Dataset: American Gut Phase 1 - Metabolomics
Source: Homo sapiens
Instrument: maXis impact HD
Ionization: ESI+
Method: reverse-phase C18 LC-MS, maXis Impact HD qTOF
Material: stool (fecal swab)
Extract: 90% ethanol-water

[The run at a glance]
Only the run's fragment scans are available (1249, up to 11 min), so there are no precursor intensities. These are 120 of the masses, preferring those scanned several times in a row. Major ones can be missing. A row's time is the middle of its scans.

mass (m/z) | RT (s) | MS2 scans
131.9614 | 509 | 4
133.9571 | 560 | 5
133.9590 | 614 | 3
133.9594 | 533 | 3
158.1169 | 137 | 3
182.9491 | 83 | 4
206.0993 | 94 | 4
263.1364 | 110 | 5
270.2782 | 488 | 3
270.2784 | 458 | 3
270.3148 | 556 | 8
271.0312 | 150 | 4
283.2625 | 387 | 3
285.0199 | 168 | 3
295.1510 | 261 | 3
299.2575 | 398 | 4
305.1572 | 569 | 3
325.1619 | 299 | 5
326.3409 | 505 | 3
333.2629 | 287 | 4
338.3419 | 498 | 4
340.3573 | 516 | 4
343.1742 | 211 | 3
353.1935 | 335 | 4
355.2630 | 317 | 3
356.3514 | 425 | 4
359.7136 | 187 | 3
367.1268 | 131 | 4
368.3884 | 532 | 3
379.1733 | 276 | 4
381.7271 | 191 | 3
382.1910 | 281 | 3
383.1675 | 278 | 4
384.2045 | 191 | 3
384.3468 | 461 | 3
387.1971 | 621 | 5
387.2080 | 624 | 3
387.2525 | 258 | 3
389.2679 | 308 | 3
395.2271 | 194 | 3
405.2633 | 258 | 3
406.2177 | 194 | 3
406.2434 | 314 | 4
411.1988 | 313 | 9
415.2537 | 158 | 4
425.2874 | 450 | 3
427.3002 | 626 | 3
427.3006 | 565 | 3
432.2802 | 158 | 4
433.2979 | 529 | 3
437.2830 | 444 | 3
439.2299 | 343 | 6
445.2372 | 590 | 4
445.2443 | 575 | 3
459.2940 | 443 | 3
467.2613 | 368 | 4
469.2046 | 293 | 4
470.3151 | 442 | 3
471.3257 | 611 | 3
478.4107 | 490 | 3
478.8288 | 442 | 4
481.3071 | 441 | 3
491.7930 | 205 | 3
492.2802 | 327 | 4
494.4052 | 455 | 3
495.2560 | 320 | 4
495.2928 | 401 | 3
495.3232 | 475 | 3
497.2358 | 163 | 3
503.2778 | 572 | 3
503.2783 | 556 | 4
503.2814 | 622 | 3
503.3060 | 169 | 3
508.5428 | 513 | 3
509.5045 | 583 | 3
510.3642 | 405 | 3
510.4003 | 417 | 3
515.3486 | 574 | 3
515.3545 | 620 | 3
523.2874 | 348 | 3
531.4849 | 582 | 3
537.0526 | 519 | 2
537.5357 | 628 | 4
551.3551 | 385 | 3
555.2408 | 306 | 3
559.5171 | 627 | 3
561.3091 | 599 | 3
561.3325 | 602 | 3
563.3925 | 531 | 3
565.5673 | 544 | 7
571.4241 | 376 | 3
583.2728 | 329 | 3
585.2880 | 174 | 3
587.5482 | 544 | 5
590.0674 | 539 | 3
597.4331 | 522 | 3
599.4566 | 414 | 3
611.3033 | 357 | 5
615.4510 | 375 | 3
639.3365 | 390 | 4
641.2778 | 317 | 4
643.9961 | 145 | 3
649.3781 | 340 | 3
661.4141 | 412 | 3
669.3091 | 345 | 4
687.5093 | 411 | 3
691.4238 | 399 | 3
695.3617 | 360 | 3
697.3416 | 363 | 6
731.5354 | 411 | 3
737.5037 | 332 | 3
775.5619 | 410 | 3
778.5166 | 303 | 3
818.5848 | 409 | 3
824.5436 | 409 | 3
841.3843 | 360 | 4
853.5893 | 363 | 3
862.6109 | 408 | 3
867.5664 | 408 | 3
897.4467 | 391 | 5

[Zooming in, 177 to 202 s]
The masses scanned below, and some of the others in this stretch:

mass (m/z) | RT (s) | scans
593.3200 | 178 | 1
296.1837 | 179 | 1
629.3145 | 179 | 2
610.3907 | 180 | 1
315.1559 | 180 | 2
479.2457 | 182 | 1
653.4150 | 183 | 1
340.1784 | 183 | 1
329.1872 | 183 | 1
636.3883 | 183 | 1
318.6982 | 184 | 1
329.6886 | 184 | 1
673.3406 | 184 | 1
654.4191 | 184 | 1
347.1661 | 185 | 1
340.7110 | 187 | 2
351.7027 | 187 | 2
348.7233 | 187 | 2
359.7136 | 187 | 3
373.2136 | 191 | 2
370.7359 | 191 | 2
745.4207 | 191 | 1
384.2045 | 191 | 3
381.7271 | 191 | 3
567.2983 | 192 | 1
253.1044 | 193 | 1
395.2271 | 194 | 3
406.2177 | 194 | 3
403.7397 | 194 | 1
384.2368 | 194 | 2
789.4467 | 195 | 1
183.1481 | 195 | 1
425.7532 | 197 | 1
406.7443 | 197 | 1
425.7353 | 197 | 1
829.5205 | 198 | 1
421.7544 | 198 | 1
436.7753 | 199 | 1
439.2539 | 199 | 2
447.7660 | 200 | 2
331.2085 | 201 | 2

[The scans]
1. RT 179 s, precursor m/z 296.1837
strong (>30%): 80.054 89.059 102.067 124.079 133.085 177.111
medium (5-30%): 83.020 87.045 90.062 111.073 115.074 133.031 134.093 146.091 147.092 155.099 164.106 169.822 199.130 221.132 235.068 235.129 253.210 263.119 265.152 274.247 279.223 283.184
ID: By mass alone: 146.091 C5H12N3O2+, 89.059 C4H9O2+, 87.045 C4H7O2+. Possible markers: 89.059 (polyethylene glycol unit). Tentative formulas, best first: C16H26NO4+, score 0.16.

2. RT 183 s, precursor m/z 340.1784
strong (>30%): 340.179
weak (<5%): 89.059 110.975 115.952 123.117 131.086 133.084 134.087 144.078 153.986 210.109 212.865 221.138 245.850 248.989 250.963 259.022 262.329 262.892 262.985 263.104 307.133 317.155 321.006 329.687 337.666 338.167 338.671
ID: By mass alone: 131.086 C10H11+, 123.117 C9H15+, 89.059 C4H9O2+. Possible markers: 89.059 (polyethylene glycol unit).

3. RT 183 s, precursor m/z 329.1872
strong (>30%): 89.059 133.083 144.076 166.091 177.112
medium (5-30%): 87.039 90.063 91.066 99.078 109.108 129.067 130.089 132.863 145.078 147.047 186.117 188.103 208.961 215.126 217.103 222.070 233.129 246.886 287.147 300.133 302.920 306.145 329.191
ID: By mass alone: 89.059 C4H9O2+. Possible markers: 89.059 (polyethylene glycol unit).

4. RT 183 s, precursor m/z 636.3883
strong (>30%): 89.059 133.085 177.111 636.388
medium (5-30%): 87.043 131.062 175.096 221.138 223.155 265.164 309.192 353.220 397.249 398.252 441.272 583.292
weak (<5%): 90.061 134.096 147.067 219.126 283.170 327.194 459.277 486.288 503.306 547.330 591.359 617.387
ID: By mass alone: 89.059 C4H9O2+, 87.043 C4H7O2+. Possible markers: 89.059 (polyethylene glycol unit).

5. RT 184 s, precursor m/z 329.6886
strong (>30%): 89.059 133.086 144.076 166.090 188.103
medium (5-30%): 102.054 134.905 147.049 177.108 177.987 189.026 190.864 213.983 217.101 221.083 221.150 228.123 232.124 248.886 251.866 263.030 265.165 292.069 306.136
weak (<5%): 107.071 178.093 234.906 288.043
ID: By mass alone: 89.059 C4H9O2+. Possible markers: 89.059 (polyethylene glycol unit).

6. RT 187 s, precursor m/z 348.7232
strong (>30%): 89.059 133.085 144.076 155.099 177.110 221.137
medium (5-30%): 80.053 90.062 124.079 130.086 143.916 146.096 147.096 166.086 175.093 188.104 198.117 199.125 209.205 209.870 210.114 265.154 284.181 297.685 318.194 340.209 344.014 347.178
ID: By mass alone: 146.096 C10H12N+, 144.076 C5H10N3O2+, 89.059 C4H9O2+. Possible markers: 89.059 (polyethylene glycol unit).

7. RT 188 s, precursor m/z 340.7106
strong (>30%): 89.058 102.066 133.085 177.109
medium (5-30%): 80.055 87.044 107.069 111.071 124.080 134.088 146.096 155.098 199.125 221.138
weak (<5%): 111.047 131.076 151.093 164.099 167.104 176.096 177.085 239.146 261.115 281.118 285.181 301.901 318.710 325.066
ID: By mass alone: 87.044 C4H7O2+.

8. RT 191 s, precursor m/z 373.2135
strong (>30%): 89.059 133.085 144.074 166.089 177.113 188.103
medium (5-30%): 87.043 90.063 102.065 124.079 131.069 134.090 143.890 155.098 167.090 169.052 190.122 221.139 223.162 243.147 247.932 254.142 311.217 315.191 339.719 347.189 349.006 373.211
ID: Probably not a sample metabolite as such: magnesium adduct ion, MgC11H33N4O8+. (p = 0.58)

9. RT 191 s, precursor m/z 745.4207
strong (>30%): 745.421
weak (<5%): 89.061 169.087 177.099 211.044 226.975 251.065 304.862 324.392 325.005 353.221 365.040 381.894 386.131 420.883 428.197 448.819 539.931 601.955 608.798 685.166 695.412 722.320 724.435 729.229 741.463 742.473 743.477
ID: Tentative composition C32H66NaO17+. A better scan would help confirm this.

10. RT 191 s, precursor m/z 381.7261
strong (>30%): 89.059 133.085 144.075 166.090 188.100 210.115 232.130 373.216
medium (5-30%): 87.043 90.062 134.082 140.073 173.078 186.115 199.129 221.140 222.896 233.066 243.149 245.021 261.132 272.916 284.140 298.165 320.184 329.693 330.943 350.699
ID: By mass alone: 134.082 C5H12NO3+, 89.059 C4H9O2+, 87.043 C4H7O2+. Possible markers: 89.059 (polyethylene glycol unit).

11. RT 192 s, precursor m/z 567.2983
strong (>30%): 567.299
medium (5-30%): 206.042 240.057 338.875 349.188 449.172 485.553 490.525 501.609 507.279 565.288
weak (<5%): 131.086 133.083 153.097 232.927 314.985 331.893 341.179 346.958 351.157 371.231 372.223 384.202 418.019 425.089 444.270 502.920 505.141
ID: Tentative composition C24H48NaO13+. This ion alone may not settle the call.

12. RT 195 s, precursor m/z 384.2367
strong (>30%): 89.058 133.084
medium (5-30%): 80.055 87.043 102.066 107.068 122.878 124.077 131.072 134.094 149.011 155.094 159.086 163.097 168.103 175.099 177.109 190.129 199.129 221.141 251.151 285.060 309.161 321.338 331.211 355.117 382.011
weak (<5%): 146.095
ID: Tentative composition C20H34NO6+. A better scan would help confirm this.

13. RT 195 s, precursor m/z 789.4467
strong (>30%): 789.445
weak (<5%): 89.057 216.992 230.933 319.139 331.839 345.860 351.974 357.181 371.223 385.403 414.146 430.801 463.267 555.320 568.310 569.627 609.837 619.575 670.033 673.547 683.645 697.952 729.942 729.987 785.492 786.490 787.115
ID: Tentative composition C34H70NaO18+. This ion alone may not settle the call.

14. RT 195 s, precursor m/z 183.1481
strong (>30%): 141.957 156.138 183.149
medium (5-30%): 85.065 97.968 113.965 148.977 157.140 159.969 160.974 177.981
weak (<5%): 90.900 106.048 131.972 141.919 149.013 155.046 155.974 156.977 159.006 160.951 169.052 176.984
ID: Likely formula C10H18N2O ([M+H]+, ion C10H19N2O+). A better scan would help confirm this. (p = 0.82).
Assigned peaks:
  183.149 C10H19N2O+ precursor
  156.138 C9H18NO+ loss of HCN
  85.065 C5H9O+ loss of C5H10N2

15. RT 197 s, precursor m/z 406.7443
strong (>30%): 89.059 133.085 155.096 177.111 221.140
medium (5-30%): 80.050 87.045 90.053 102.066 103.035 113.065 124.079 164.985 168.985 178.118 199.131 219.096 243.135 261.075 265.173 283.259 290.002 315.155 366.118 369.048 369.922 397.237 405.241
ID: By mass alone: 89.059 C4H9O2+, 87.045 C4H7O2+. Possible markers: 89.059 (polyethylene glycol unit).

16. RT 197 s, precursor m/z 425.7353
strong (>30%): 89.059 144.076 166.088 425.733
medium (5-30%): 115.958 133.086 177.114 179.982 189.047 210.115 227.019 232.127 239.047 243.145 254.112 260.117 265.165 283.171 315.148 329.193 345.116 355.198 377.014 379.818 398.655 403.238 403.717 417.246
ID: By mass alone: 144.076 C5H10N3O2+, 133.086 C6H13O3+, 89.059 C4H9O2+. Possible markers: 133.086 (polyethylene glycol unit), 89.059 (polyethylene glycol unit).

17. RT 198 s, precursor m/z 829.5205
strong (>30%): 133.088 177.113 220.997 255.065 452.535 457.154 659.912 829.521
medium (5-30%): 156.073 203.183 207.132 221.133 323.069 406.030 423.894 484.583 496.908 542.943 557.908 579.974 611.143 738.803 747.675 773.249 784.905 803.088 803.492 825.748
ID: Tentative composition C36H78NO19+. The selected precursor is its M+1 isotope peak.

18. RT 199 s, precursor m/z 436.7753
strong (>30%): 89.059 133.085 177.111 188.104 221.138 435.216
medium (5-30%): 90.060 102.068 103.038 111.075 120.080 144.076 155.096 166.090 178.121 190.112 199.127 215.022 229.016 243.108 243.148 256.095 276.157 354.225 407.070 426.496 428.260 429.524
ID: By mass alone: 144.076 C5H10N3O2+, 120.080 C8H10N+, 89.059 C4H9O2+. Possible markers: 89.059 (polyethylene glycol unit).

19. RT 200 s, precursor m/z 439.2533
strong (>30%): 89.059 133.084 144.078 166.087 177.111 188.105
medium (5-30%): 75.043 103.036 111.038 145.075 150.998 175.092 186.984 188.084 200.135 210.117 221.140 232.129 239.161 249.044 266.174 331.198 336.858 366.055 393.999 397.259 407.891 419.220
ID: Tentative composition C20H39O10+. A better scan would help confirm this. (p = 0.79).
Assigned peaks:
  177.111 C8H17O4+
  89.059 C4H9O2+
  75.043 C3H7O2+

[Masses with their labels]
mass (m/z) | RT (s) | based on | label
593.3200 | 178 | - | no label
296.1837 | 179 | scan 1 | no label
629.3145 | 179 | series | probably an ethoxylated polymer, one of a series 44.026 Da apart in neutral mass
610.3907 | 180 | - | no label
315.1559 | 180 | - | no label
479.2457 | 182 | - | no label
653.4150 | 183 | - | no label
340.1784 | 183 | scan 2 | no label
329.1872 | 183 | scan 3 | no label
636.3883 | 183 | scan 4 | no label
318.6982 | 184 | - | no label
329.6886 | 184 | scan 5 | no label
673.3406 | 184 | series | probably an ethoxylated polymer, one of a series 44.026 Da apart in neutral mass
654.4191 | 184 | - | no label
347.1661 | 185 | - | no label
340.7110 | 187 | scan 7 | no label
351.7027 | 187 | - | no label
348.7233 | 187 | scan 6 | no label
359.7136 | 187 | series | probably an ethoxylated polymer, one of a series 44.026 Da apart in neutral mass
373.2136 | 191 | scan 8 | probably a magnesium adduct ion
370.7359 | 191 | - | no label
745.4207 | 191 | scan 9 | tentatively C32H66NaO17+
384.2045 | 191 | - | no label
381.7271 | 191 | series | probably an ethoxylated polymer, one of a series 44.026 Da apart in neutral mass
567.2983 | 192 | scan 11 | tentatively C24H48NaO13+
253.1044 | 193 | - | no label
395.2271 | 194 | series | probably an ethoxylated polymer, one of a series 44.026 Da apart in neutral mass
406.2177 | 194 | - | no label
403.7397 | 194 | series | probably an ethoxylated polymer, one of a series 44.026 Da apart in neutral mass
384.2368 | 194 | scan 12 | tentatively C20H34NO6+
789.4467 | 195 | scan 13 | tentatively C34H70NaO18+
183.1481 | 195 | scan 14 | probably C10H18N2O [M+H]+
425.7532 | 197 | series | probably an ethoxylated polymer, one of a series 44.026 Da apart in neutral mass
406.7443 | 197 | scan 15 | no label
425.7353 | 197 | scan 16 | no label
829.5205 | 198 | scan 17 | perhaps an isotope peak of C36H78NO19+
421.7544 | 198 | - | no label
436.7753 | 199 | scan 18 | no label
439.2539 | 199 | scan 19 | tentatively C20H39O10+, in a PEG-type series, so probably a contaminant
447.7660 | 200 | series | probably an ethoxylated polymer, one of a series 44.026 Da apart in neutral mass
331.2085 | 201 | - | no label